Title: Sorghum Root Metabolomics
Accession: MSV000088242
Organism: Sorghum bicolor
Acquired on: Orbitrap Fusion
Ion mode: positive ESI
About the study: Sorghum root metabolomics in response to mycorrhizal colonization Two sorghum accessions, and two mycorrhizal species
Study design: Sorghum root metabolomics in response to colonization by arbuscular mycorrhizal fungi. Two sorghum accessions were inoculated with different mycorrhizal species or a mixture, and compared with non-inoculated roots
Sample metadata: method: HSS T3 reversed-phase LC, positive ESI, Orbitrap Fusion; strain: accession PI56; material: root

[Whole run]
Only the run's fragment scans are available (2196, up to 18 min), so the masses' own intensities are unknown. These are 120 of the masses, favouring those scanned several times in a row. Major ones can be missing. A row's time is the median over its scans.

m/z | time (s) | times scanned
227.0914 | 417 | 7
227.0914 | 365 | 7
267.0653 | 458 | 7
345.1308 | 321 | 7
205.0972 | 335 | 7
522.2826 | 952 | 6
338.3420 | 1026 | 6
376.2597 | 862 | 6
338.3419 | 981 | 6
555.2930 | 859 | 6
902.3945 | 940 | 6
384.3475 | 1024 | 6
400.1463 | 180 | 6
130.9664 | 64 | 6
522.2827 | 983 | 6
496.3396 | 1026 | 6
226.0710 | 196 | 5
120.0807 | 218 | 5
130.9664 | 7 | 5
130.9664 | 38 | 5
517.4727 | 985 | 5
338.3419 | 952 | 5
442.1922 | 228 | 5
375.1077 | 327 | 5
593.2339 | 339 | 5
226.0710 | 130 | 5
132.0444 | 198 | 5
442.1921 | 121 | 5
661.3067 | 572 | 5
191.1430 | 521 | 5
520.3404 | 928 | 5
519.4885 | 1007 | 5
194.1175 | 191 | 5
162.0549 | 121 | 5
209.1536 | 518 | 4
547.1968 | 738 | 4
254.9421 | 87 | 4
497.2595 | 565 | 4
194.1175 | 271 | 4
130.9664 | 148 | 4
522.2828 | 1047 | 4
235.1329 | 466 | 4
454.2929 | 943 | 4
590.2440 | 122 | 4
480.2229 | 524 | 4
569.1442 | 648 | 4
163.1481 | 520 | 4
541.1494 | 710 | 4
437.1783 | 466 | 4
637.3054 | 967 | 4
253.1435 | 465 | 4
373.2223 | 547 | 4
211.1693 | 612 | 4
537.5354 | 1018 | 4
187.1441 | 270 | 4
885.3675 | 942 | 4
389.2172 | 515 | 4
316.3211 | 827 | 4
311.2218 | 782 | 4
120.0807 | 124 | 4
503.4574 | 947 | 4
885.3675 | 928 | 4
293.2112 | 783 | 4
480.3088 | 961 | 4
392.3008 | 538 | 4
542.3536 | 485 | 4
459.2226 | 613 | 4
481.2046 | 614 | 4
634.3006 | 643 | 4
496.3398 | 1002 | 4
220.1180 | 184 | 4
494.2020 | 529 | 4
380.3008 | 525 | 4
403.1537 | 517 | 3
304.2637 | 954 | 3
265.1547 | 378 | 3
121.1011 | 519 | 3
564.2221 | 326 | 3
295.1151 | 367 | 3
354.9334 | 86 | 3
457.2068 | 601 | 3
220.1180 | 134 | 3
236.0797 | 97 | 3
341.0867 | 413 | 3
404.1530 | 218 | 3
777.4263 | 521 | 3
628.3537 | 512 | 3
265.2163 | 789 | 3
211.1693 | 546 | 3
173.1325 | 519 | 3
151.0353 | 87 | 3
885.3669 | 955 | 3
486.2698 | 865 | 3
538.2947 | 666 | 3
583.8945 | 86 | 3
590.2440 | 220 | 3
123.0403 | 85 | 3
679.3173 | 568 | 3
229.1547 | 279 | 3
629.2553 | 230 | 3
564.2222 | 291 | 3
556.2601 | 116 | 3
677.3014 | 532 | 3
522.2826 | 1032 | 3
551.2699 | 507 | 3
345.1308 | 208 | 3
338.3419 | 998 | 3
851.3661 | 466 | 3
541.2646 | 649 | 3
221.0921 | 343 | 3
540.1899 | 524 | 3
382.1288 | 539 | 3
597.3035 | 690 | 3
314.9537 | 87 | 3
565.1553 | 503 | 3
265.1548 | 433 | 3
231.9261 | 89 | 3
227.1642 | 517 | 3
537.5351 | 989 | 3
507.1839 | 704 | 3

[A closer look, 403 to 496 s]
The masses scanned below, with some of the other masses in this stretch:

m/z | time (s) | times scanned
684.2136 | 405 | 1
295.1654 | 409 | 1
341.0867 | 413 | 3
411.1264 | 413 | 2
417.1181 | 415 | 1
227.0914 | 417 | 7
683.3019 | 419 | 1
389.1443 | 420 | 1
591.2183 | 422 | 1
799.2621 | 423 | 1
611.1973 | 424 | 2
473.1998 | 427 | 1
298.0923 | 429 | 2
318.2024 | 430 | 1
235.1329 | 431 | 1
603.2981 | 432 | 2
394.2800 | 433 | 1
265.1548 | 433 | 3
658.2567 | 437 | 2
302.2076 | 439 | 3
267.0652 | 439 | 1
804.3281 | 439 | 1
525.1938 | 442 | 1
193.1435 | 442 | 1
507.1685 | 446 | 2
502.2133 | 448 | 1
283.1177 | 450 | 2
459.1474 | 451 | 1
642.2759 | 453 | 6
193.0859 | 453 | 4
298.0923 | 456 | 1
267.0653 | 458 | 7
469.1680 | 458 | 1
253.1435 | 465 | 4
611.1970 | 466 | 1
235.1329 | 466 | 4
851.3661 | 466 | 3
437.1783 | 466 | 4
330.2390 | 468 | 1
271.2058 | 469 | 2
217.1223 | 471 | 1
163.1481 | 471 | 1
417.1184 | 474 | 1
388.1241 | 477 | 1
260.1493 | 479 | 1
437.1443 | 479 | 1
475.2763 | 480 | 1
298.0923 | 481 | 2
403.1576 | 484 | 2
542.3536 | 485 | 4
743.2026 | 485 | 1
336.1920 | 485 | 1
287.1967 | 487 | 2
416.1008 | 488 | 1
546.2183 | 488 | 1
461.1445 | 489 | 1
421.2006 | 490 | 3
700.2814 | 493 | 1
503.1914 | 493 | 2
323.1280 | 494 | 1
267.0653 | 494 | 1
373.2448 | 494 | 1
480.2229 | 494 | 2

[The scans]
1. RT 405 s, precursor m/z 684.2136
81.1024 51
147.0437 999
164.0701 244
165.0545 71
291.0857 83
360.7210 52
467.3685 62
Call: Tentative formulas, best first: C30H38NO17+, score 0.87. Assuming C30H38NO17+: fragment formulas: 291.0857 C15H15O6+, 165.0545 C9H9O3+, 164.0701 C9H10NO2+, 147.0437 C9H7O2+. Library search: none.

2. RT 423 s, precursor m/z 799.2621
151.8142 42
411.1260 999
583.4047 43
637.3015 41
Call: Ion C34H48NaO20+, likely [2M+Na]+ of C17H24O10; structure open. This ion alone may not settle the call.

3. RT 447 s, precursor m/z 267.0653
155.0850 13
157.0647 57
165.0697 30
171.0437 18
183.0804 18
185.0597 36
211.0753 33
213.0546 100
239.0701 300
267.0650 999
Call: Ion C16H11O4+, likely [M+H]+ of C16H10O4; structure open.
Annotated peaks: 165.0697: C13H9+; 171.0437: C11H7O2+ (loss of C5H4O2); 183.0804: C13H11O+ (loss of C3O3); 185.0597: C12H9O2+ (loss of C4H2O2); 211.0753: C14H11O2+ (loss of C2O2); 213.0546: C13H9O3+ (loss of C3H2O); 239.0701: C15H11O3+ (loss of CO); 267.0650: C16H11O4+ precursor

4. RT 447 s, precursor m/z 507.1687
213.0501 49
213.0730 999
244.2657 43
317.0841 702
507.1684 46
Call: Tentative composition C19H32NaO14+. A better scan would help confirm this.
Annotated peaks: 213.0730: C8H14NaO5+; 317.0841: C11H18NaO9+; 507.1684: C19H32NaO14+ precursor

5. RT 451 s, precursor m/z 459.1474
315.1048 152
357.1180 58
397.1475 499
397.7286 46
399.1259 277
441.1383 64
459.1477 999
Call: Ion C18H28NaO12+, likely [M+Na]+ of C18H28O12; structure open.

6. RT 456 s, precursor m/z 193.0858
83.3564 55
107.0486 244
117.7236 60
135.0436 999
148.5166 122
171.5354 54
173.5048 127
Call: Composition C11H13O3+; not identified further.
Candidates for C11H12O3 [M+H]+, with the chance of each: Piperonyl acetone, CC(=O)CCc1ccc2c(c1)OCO2: 0.31; 2,2-dimethyl-4H-1,3-benzodioxine-6-carbaldehyde, CC1(C)OCc2cc(C=O)ccc2O1: 0.04; something else: 0.65
Annotated peaks: 107.0486: C7H7O+ (loss of C4H6O2); 135.0436: C8H7O2+ (loss of C3H6O)

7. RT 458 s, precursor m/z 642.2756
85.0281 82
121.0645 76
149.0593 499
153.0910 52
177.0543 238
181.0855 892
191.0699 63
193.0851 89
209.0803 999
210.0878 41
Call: Ion C30H44NO14+, likely [M+NH4]+ of C30H40O14; structure open.
Annotated peaks: 85.0281: C4H5O2+; 121.0645: C8H9O+; 149.0593: C9H9O2+; 153.0910: C9H13O2+; 177.0543: C10H9O3+; 181.0855: C10H13O3+; 191.0699: C11H11O3+; 193.0851: C11H13O3+; 209.0803: C11H13O4+

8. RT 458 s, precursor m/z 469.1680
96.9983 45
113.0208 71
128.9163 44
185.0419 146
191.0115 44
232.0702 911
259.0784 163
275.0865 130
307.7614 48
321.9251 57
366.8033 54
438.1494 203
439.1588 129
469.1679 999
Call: [M+Na]+ of C20H30O11; a weak lead is COc1cc(C=CCO)cc(OC)c1OC(CO)COC1OC(CO)C(O)C(O)C1O or something close to it. Class: Organooxygen compounds.
Annotated peaks: 113.0208: C3H6NaO3+; 185.0419: C6H10NaO5+; 232.0702: C11H13NaO4+•; 259.0784: C9H16NaO7+; 438.1494: C19H27NaO10+•; 469.1679: C20H30NaO11+ precursor

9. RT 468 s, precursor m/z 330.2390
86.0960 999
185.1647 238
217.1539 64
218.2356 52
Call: [M+H]+ of C16H31N3O4; a weak lead is Leu-Val-Val, CC(C)CC(N)C(=O)NC(C(=O)NC(C(=O)O)C(C)C)C(C)C or something close to it.
Annotated peaks: 86.0960: C5H12N+; 185.1647: C10H21N2O+; 217.1539: C10H21N2O3+

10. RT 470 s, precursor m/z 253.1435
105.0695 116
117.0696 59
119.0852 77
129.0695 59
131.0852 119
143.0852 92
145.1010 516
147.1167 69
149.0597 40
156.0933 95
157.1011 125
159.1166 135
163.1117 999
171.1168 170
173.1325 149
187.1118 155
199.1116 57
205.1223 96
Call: Ion C14H21O4+, likely [M+H]+ of C14H20O4; structure open.
Annotated peaks: 105.0695: C8H9+; 117.0696: C9H9+; 119.0852: C9H11+; 129.0695: C10H9+; 131.0852: C10H11+; 143.0852: C11H11+; 145.1010: C11H13+; 147.1167: C11H15+; 149.0597: C9H9O2+; 157.1011: C12H13+; 159.1166: C12H15+ (loss of C2H6O4); 163.1117: C11H15O+ (loss of C3H6O3); 171.1168: C13H15+; 173.1325: C13H17+ (loss of CH4O4); 187.1118: C13H15O+; 199.1116: C14H15O+ (loss of 3 H2O); 205.1223: C13H17O2+ (loss of CH4O2)

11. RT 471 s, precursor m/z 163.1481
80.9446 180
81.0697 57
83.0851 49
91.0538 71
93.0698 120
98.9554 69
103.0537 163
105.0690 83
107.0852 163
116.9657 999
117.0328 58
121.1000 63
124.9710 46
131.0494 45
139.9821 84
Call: Composition C12H19+; not identified further. A better scan would help confirm this. Much of the strong signal is not assigned to this ion.

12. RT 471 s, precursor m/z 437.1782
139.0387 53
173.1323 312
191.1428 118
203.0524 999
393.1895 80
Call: Ion C20H30NaO9+, likely [M+Na]+ of C20H30O9; structure open.
Annotated peaks: 139.0387: C7H7O3+; 173.1323: C13H17+; 191.1428: C13H19O+; 203.0524: C6H12NaO6+

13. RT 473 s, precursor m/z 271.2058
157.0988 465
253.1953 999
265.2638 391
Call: Ion C19H27O+, likely [M+H]+ of C19H26O; structure open.

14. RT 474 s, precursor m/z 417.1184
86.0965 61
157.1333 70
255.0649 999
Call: Ion C21H21O9+, likely [M+H]+ of C21H20O9; structure open.
Annotated peaks: 255.0649: C15H11O4+

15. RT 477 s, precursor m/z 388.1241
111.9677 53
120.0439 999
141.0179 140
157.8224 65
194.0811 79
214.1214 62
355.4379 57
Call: Ion C16H22NO10+, likely [M+H]+ of C16H21NO10; structure open.
Annotated peaks: 120.0439: C7H6NO+; 141.0179: C6H5O4+; 194.0811: C10H12NO3+; 214.1214: C14H16NO+

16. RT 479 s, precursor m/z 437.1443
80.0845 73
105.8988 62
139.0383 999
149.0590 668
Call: [M+H]+ of C21H24O10; probably OCC1OC(Oc2cc(O)c3c(c2)OC(c2ccc(O)cc2)C(O)C3)C(O)C(O)C1O or a near isomer.
Candidates for C21H24O10 [M+H]+, with the chance of each: OCC1OC(Oc2cc(O)c3c(c2)OC(c2ccc(O)cc2)C(O)C3)C(O)C(O)C1O: 0.37; OCC1OC(Oc2cc(O)cc3c2CC(O)C(c2ccc(O)cc2)O3)C(O)C(O)C1O: 0.04; OCC1OC(Oc2cc(O)cc3c2CCC(c2ccc(O)c(O)c2)O3)C(O)C(O)C1O: 0.04; something else: 0.55
Annotated peaks: 139.0383: C7H7O3+; 149.0590: C9H9O2+

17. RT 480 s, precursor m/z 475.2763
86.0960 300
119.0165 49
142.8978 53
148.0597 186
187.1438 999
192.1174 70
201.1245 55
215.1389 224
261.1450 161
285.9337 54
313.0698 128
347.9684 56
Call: [M+H]+ of C21H38N4O8; a weak lead is CCC(C)C(N)C(=O)NC(CC(C)C)C(=O)NC(C(=O)NC(CCC(=O)O)C(=O)O)C(C)O or something close to it.
Annotated peaks: 86.0960: C5H12N+; 148.0597: C5H10NO4+; 187.1438: C9H19N2O2+; 215.1389: C10H19N2O3+

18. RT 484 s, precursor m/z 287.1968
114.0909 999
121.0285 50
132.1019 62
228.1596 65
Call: [M+H]+ of C14H26N2O4; a weak lead is 6-(6-acetamidohexanoylamino)hexanoic acid, CC(=O)NCCCCCC(=O)NCCCCCC(=O)O or something close to it.
Candidates for C14H26N2O4 [M+H]+, with the chance of each: 6-(6-acetamidohexanoylamino)hexanoic acid, CC(=O)NCCCCCC(=O)NCCCCCC(=O)O: 0.41; 2-(6-acetamidohexanoylamino)-4-methylpentanoic acid, CC(=O)NCCCCCC(=O)NC(CC(C)C)C(=O)O: 0.08; CC(=O)NCCCCNC(=O)CCCCCCC(=O)O (in silico): 0.04; something else: 0.47
Annotated peaks: 114.0909: C6H12NO+; 121.0285: C7H5O2+; 132.1019: C6H14NO2+; 228.1596: C12H22NO3+ (loss of C2H5NO)

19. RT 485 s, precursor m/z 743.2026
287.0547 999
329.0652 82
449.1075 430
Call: [M]+ of C32H39O20; a weak lead is Cyanidin-3-O-sambubioside-5-O-glucoside, OCC1OC(Oc2cc(O)cc3[o+]c(-c4ccc(O)c(O)c4)c(OC4OC(CO)C(O)C(O)C4OC4OCC(O)C(O)C4O)cc23)C(O)C(O)C1O or something close to it.
Candidates for C32H39O20 [M]+, with the chance of each: Cyanidin-3-O-sambubioside-5-O-glucoside, OCC1OC(Oc2cc(O)cc3[o+]c(-c4ccc(O)c(O)c4)c(OC4OC(CO)C(O)C(O)C4OC4OCC(O)C(O)C4O)cc23)C(O)C(O)C1O: 0.22; something else: 0.78
Annotated peaks: 287.0547: C15H11O6+; 329.0652: C17H13O7+; 449.1075: C21H21O11+

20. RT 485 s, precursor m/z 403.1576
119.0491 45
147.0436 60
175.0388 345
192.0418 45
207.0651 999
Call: Ion C16H28NaO10+, likely [M+Na]+ of C16H28O10; structure open. A better scan would help confirm this.
Annotated peaks: 119.0491: C8H7O+; 147.0436: C9H7O2+; 175.0388: C10H7O3+; 207.0651: C11H11O4+

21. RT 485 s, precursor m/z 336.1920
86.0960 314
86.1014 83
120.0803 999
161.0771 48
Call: Ion C17H26N3O4+, likely [M+H]+ of C17H25N3O4; structure open.
Candidates for C17H25N3O4 [M+H]+, with the chance of each: Gly-Leu-Phe, CC(C)CC(NC(=O)CN)C(=O)NC(Cc1ccccc1)C(=O)O: 0.24; Leu-Phe-Gly, CC(C)CC(N)C(=O)NC(Cc1ccccc1)C(=O)NCC(=O)O: 0.08; Leu-Gly-Phe, CC(C)CC(N)C(=O)NCC(=O)NC(Cc1ccccc1)C(=O)O: 0.07; Phe-Ile-Gly, CCC(C)C(NC(=O)C(N)Cc1ccccc1)C(=O)NCC(=O)O: 0.04; something else: 0.57
Annotated peaks: 86.0960: C5H12N+; 120.0803: C8H10N+

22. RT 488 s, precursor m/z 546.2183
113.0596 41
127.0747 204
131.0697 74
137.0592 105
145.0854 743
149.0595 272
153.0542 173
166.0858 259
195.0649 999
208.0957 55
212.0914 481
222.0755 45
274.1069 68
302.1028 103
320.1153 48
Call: Ion C24H36NO13+, likely [M+H]+ of C24H35NO13; structure open.
Annotated peaks: 113.0596: C6H9O2+; 127.0747: C7H11O2+; 131.0697: C6H11O3+; 137.0592: C8H9O2+; 145.0854: C7H13O3+; 149.0595: C9H9O2+; 153.0542: C8H9O3+; 166.0858: C9H12NO2+; 195.0649: C10H11O4+; 208.0957: C11H14NO3+; 212.0914: C10H14NO4+; 222.0755: C11H12NO4+; 274.1069: C15H16NO4+

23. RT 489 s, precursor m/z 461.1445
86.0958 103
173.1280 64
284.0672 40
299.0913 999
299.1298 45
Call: Losses from the precursor: C6H10O5 to 299.0913. By mass alone: 173.1280 C8H17N2O2+, 86.0958 C5H12N+. No formula scored well. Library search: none.

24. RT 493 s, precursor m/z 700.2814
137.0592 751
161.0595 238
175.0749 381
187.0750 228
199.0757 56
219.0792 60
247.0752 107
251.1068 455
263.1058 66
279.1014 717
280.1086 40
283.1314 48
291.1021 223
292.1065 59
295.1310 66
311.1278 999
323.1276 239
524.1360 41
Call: Composition C32H46NO16+; not identified further.
Annotated peaks: 137.0592: C8H9O2+; 161.0595: C10H9O2+; 175.0749: C11H11O2+; 187.0750: C12H11O2+; 199.0757: C13H11O2+; 219.0792: C16H11O+; 247.0752: C17H11O2+; 251.1068: C17H15O2+; 263.1058: C18H15O2+; 279.1014: C18H15O3+; 283.1314: C18H19O3+; 295.1310: C19H19O3+; 323.1276: C20H19O4+

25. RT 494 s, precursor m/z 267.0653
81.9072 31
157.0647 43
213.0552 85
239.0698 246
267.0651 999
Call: Ion C16H11O4+, likely [M+H]+ of C16H10O4; structure open.
Annotated peaks: 239.0698: C15H11O3+ (loss of CO); 267.0651: C16H11O4+ precursor

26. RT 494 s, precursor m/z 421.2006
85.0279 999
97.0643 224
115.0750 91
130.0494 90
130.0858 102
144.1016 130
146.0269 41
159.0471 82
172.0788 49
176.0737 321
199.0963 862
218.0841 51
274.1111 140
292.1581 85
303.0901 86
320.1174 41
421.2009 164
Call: Ion C18H33N2O7S+, likely [M+H]+ of C18H32N2O7S; structure open.
Candidates for C18H32N2O7S [M+H]+, with the chance of each: CCCC(CC(=O)OC(CC(=O)[O-])C[N+](C)(C)C)SCC(NC(C)=O)C(=O)O (in silico): 0.18; something else: 0.82
Annotated peaks: 85.0279: C4H5O2+; 97.0643: C6H9O+; 115.0750: C6H11O2+; 130.0494: C5H8NO3+; 130.0858: C6H12NO2+; 144.1016: C7H14NO2+; 146.0269: C5H8NO2S+; 159.0471: C7H11O2S+; 172.0788: C8H14NOS+; 176.0737: C7H14NO2S+; 199.0963: C10H15O4+; 218.0841: C9H16NO3S+; 421.2009: C18H33N2O7S+ precursor

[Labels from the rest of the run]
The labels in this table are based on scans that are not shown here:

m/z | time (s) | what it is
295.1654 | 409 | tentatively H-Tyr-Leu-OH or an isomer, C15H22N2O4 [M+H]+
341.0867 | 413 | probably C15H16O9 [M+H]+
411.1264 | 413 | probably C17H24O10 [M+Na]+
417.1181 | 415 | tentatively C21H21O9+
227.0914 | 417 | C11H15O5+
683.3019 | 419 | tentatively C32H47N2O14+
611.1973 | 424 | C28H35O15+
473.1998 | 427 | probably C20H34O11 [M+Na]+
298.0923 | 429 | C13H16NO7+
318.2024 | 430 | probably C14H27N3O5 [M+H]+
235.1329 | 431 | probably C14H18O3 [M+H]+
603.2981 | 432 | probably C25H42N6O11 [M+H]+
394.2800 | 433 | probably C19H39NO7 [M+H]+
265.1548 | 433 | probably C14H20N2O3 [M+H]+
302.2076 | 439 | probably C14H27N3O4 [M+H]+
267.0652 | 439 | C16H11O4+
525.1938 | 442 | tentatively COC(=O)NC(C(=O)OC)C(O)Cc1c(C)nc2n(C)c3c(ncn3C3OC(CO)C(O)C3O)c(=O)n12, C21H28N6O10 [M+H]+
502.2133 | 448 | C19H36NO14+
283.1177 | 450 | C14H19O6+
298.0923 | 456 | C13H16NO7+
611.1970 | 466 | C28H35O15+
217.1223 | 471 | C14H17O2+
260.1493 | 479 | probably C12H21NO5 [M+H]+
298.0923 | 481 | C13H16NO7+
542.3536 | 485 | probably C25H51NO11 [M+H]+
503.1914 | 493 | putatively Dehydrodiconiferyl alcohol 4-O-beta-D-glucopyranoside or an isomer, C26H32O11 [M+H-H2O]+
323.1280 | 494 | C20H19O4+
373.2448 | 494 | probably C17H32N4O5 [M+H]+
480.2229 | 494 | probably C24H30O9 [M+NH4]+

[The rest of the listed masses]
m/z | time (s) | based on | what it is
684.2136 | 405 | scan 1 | unassigned
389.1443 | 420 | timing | probably [M+H]+ of the molecule that gives 799.2621 (C17H24O10)
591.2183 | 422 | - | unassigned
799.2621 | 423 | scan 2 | probably C17H24O10 [2M+Na]+
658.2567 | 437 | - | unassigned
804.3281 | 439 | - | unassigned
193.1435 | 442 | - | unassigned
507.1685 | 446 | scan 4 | tentatively C19H32NaO14+
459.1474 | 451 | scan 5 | probably C18H28O12 [M+Na]+
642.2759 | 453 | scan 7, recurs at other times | probably C30H40O14 [M+NH4]+ (perhaps background, or a peak's tail)
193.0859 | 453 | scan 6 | C11H13O3+
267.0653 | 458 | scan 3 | probably C16H10O4 [M+H]+
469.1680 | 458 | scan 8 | tentatively COc1cc(C=CCO)cc(OC)c1OC(CO)COC1OC(CO)C(O)C(O)C1O or an isomer, C20H30O11 [M+Na]+
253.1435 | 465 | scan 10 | probably C14H20O4 [M+H]+
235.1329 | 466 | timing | probably [M+H-H2O]+ of the molecule that gives 253.1435 (C14H20O4)
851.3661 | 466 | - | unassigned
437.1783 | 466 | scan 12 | probably C20H30O9 [M+Na]+
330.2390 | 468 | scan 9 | tentatively Leu-Val-Val or an isomer, C16H31N3O4 [M+H]+
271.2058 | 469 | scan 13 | probably C19H26O [M+H]+
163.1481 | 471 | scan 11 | probably C12H19+ (the spectrum may be mixed)
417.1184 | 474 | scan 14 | probably C21H20O9 [M+H]+
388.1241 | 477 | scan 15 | probably C16H21NO10 [M+H]+
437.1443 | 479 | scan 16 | likely OCC1OC(Oc2cc(O)c3c(c2)OC(c2ccc(O)cc2)C(O)C3)C(O)C(O)C1O or an isomer, C21H24O10 [M+H]+
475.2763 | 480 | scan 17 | tentatively CCC(C)C(N)C(=O)NC(CC(C)C)C(=O)NC(C(=O)NC(CCC(=O)O)C(=O)O)C(C)O or an isomer, C21H38N4O8 [M+H]+
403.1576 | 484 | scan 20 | probably C16H28O10 [M+Na]+
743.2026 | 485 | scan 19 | tentatively Cyanidin-3-O-sambubioside-5-O-glucoside or an isomer, C32H39O20 [M]+
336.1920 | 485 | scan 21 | probably C17H25N3O4 [M+H]+
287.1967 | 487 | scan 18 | tentatively 6-(6-acetamidohexanoylamino)hexanoic acid or an isomer, C14H26N2O4 [M+H]+, usually a lab contaminant
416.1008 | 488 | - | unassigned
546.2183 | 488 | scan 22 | probably C24H35NO13 [M+H]+
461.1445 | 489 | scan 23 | unassigned
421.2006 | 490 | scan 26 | probably C18H32N2O7S [M+H]+
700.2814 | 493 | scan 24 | C32H46NO16+
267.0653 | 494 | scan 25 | probably C16H10O4 [M+H]+

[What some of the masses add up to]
- At 423 s, 2 masses probably come from one molecule, C17H24O10: 799.2621 [2M+Na]+ and 389.1443 [M+H]+.
- At 465 s, 2 masses probably come from one molecule, C14H20O4: 253.1435 [M+H]+ and 235.1329 [M+H-H2O]+.